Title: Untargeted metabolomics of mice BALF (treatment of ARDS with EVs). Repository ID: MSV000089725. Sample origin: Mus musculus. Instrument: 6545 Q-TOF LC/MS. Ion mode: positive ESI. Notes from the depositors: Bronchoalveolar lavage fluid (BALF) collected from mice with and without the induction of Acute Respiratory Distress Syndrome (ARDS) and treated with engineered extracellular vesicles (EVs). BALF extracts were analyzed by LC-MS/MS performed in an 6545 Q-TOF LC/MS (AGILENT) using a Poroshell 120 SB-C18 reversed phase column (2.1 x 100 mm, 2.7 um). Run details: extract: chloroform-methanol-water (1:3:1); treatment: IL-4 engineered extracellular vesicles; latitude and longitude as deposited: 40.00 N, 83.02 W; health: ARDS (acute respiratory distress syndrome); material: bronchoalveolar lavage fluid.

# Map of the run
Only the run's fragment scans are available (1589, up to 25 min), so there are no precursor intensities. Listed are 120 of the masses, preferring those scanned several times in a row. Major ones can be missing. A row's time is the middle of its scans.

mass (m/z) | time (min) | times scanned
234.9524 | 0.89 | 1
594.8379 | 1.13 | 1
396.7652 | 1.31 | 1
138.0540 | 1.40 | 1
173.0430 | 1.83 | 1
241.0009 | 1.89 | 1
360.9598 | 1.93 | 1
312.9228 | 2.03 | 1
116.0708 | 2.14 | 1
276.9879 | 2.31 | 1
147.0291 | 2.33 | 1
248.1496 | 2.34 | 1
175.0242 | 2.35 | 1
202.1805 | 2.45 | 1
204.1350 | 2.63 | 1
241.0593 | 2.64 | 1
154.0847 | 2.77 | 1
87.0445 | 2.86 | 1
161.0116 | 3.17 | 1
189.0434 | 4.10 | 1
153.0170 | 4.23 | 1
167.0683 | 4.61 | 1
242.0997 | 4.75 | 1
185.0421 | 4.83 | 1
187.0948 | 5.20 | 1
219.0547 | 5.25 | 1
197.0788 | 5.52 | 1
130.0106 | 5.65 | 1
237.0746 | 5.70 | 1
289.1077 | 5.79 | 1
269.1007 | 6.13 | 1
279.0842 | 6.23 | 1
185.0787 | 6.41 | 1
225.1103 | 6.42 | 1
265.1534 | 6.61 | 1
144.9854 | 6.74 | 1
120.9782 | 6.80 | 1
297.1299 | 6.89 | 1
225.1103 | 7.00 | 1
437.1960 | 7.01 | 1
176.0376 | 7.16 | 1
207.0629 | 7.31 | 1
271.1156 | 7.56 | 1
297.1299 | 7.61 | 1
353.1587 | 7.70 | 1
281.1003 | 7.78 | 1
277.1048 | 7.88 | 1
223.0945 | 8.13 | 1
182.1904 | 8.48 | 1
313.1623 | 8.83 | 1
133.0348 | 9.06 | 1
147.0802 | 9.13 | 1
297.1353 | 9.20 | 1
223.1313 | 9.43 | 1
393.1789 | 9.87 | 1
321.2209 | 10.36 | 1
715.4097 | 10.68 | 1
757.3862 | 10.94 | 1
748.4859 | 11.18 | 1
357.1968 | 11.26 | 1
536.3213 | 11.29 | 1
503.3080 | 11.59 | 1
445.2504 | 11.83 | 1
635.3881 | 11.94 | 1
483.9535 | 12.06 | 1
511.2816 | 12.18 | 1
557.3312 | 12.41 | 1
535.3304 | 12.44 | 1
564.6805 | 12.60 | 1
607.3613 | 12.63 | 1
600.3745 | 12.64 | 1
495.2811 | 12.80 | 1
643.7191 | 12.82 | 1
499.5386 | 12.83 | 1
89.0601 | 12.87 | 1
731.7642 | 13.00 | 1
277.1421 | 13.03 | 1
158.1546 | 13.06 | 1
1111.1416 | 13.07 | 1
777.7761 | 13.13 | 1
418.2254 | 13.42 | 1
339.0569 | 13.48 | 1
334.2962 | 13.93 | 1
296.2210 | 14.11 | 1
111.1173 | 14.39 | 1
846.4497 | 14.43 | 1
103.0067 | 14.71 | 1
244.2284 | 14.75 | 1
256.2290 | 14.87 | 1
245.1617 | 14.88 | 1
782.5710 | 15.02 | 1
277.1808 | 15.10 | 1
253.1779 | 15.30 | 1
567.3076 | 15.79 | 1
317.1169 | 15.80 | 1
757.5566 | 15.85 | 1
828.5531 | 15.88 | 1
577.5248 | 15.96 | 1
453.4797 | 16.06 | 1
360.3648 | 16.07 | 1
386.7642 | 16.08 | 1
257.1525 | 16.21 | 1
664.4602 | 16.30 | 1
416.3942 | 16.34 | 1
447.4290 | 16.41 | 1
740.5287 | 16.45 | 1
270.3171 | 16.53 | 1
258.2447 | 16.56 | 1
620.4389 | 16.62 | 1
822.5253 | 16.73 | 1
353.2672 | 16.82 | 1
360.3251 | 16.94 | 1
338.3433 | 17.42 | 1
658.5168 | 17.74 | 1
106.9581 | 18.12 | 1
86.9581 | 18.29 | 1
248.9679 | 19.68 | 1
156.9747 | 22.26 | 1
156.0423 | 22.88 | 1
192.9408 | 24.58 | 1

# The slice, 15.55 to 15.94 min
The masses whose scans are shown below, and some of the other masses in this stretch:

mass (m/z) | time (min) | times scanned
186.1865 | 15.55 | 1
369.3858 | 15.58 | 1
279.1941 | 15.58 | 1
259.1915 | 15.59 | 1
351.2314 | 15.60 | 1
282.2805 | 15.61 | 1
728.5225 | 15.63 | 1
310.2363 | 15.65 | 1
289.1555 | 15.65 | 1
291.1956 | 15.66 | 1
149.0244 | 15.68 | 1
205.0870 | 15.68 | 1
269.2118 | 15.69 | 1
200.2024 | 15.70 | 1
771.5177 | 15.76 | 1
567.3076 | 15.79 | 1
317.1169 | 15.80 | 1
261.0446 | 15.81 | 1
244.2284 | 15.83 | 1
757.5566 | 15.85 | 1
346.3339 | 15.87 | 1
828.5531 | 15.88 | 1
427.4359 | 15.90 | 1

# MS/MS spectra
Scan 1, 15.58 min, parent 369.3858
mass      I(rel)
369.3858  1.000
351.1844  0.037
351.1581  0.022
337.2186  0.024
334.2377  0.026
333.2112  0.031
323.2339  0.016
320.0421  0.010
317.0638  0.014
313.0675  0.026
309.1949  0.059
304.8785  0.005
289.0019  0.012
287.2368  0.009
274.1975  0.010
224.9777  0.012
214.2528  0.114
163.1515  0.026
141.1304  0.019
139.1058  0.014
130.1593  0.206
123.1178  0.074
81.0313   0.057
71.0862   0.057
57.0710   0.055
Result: Ion C23H49N2O+, likely [M+H]+ of C23H48N2O; structure open.
Peaks:
m/z 57.0710 C4H9+
m/z 71.0862 C5H11+
m/z 123.1178 C9H15+
m/z 130.1593 C8H20N+
m/z 214.2528 C14H32N+ (C9H17NO lost)
m/z 369.3858 C23H49N2O+ precursor

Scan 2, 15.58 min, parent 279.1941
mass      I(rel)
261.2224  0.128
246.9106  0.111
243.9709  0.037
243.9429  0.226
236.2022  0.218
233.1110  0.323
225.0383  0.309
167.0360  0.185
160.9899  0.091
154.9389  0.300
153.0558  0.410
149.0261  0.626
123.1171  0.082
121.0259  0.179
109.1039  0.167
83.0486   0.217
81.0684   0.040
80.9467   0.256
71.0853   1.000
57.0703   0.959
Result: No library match. No confident formula.

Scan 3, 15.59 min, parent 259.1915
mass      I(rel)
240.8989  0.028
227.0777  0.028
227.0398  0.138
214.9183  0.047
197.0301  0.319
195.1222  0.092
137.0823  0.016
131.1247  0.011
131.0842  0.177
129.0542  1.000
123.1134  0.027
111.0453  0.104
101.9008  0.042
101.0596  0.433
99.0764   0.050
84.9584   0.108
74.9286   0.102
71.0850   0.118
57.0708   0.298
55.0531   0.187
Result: [M+H]+ of C14H26O4; probably Mono(2-ethylhexyl) adipate, CCCCC(CC)COC(=O)CCCCC(=O)O or a near isomer. A better scan would help confirm this.
Peaks:
m/z 57.0708 C4H9+
m/z 71.0850 C5H11+ (C9H16O4 lost)
m/z 101.0596 C5H9O2+ (C9H18O2 lost)
m/z 111.0453 C6H7O2+
m/z 129.0542 C6H9O3+ (C8H18O lost)
Chance of each structure for C14H26O4 [M+H]+:
Mono(2-ethylhexyl) adipate, CCCCC(CC)COC(=O)CCCCC(=O)O: 36%
Diisobutyl adipate, CC(C)COC(=O)CCCCC(=O)OCC(C)C: 4%
something else: 60%

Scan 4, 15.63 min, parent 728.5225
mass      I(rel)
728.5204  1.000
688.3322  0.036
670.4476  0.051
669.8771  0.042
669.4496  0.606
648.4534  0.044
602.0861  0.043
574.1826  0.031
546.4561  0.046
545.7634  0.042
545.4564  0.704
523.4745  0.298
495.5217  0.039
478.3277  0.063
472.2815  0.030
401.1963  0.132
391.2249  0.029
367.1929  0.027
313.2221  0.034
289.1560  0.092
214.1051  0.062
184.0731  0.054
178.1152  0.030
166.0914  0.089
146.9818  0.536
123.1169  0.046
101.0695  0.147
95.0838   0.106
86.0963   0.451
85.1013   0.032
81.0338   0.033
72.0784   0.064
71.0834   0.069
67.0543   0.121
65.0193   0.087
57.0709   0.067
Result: Ion C38H76NNaO8P+, likely [M+Na]+ of C38H76NO8P; structure open. Likely class: Glycerophospholipids.
Peaks:
m/z 57.0709 C4H9+
m/z 67.0543 C5H7+
m/z 81.0338 C5H5O+
m/z 85.1013 C6H13+
m/z 86.0963 C5H12N+
m/z 123.1169 C9H15+
m/z 146.9818 C2H5NaO4P+
m/z 214.1051 C8H17NNaO4+
m/z 472.2815 C22H44NNaO6P+
m/z 669.4496 C35H67NaO8P+ (C3H9N lost)
m/z 670.4476 C34H66NNaO8P+ (C4H10 lost)
m/z 728.5204 C38H76NNaO8P+ precursor

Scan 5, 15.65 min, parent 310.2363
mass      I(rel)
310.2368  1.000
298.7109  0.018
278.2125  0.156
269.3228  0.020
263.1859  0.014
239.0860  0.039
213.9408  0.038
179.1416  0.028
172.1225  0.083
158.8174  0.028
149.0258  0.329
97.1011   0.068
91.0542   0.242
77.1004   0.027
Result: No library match. No confident formula.

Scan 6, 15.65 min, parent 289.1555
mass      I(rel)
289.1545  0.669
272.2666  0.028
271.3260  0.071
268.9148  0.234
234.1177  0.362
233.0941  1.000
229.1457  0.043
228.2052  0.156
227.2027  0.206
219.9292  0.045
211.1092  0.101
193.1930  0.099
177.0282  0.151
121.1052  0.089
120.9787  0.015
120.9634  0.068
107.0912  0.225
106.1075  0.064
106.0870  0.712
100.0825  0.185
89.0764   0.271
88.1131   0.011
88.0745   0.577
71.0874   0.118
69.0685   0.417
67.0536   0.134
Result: Tentative composition C16H21N2O3+.

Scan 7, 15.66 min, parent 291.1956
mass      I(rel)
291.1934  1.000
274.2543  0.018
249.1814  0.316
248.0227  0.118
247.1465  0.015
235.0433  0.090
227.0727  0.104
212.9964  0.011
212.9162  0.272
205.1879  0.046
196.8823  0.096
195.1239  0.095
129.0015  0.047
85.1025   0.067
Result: Tentative composition C16H28NaO3+. Another ion of the same compound would help confirm this.

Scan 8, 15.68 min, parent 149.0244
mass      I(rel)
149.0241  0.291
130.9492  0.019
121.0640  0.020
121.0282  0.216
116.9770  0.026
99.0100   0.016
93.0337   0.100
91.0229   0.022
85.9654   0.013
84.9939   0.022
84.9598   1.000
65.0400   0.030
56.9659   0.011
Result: Tentative composition C8H5O3+. Some main peaks are unassigned, so the spectrum may be mixed.

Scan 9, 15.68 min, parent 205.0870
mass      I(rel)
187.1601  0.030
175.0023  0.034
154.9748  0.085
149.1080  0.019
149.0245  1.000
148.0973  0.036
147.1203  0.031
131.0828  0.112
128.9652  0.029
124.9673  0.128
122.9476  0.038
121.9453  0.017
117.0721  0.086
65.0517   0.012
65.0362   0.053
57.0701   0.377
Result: Ion C12H13O3+, likely [M+H]+ of C12H12O3; structure open.
Peaks:
m/z 57.0701 C4H9+ (C8H4O3 lost)
m/z 149.0245 C8H5O3+ (C4H8 lost)
Chance of each structure for C12H14O4 [M+H-H2O]+:
Monobutyl phthalate, CCCCOC(=O)c1ccccc1C(=O)O: 18%
Diethyl phthalate, CCOC(=O)c1ccccc1C(=O)OCC: 6%
something else: 76%

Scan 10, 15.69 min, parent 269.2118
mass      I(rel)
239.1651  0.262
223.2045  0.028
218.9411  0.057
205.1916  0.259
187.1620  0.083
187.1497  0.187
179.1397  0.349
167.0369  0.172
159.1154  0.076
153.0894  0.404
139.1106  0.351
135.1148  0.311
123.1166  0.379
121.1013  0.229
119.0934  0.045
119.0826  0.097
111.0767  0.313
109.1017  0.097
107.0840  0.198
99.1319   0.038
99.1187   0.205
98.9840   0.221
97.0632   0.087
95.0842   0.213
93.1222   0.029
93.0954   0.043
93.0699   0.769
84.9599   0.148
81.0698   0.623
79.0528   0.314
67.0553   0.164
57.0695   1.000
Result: Tentative composition C16H29O3+.
Peaks:
m/z 57.0695 C4H9+
m/z 67.0553 C5H7+
m/z 81.0698 C6H9+ (C10H20O3 lost)
m/z 93.0699 C7H9+ (C9H20O3 lost)
m/z 109.1017 C8H13+ (C8H16O3 lost)
m/z 121.1013 C9H13+ (C7H16O3 lost)
m/z 123.1166 C9H15+ (C7H14O3 lost)
m/z 187.1497 C14H19+
m/z 239.1651 C14H23O3+ (C2H6 lost)
Chance of each structure for C16H28O3 [M+H]+:
COC(C)(C)CCCC(C)CC=CC(C)=CC(=O)O: 20%
CC1(C)CCCC2(C)C1CCC1(OCCO1)C2CO: 7%
Trichobisabolin D, CC(=O)OC(C)CCCC(C)C1C=CC(C)(O)CC1: 5%
something else: 68%

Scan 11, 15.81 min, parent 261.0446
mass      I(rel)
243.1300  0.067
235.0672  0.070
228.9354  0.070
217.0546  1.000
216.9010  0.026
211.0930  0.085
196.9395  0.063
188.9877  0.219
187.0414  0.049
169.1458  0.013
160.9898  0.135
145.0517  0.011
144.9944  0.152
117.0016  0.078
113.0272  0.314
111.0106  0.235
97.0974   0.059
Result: Probably not a sample metabolite as such: calcium adduct ion, CaC12H13O4+.

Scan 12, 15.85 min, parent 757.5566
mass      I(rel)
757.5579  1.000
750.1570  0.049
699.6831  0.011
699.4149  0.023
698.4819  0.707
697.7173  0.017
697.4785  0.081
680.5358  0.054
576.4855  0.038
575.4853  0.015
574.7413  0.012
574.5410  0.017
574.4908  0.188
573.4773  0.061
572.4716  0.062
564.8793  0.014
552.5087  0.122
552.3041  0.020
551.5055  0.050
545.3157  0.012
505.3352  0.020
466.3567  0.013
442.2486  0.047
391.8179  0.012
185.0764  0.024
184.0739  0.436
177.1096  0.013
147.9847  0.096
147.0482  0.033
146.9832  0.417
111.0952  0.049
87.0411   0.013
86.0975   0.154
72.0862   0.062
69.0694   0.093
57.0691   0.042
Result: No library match. No confident formula. Mass differences fit C3H9N to 698.4819.

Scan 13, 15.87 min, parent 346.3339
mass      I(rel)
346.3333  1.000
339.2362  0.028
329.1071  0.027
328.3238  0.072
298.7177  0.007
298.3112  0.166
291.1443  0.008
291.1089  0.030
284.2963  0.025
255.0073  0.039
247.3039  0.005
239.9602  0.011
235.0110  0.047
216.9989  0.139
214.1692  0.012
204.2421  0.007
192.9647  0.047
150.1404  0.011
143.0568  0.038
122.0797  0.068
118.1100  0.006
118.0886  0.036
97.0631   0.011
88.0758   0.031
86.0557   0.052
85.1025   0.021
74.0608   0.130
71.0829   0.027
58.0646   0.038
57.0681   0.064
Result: Composition C20H44NO3+; not identified further.

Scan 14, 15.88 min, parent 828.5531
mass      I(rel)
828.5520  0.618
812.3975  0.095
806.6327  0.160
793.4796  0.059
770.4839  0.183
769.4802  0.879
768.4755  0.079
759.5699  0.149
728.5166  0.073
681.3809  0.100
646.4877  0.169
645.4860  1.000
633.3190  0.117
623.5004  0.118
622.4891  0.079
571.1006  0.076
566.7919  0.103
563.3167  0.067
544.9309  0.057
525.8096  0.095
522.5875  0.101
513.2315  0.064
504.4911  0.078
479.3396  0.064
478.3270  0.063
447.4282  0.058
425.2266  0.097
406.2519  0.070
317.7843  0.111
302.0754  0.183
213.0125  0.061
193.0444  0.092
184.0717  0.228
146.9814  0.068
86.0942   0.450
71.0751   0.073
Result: Tentative composition C46H80NNaO8P+. Likely class: Glycerophospholipids.
Peaks:
m/z 146.9814 C2H5NaO4P+
m/z 213.0125 C3H11NaO7P+
m/z 759.5699 C46H80O6P+ (NNaO2 lost)
m/z 769.4802 C43H71NaO8P+ (C3H9N lost)
m/z 828.5520 C46H80NNaO8P+ precursor

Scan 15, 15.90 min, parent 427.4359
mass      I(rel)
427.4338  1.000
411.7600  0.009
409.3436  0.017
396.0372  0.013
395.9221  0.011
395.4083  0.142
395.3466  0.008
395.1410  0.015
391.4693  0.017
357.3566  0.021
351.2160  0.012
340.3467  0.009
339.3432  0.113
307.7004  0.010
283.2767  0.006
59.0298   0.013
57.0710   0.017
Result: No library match. No confident formula. Mass differences fit CH4O to 395.4083.

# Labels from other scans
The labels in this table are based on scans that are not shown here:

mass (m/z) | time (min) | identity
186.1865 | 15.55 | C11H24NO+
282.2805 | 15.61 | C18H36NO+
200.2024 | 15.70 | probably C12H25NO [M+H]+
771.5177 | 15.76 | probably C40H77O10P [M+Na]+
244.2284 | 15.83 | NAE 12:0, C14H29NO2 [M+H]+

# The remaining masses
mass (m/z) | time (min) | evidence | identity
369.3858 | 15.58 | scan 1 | probably C23H48N2O [M+H]+
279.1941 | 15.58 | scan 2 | unknown
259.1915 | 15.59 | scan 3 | likely Mono(2-ethylhexyl) adipate or an isomer, C14H26O4 [M+H]+, usually a lab contaminant
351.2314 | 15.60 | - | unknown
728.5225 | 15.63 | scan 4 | probably C38H76NO8P [M+Na]+
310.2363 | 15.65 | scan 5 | unknown
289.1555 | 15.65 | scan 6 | tentatively C16H21N2O3+
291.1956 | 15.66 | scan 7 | tentatively C16H28NaO3+
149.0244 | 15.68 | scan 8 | tentatively C8H5O3+ (the spectrum may be mixed)
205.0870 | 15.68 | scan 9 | probably C12H12O3 [M+H]+
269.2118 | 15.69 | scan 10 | tentatively C16H29O3+
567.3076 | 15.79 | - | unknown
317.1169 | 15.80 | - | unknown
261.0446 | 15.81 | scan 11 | probably a calcium adduct ion
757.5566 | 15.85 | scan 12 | unknown
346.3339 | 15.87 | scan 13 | probably C20H44NO3+
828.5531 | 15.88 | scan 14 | tentatively C46H80NNaO8P+
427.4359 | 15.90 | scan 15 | unknown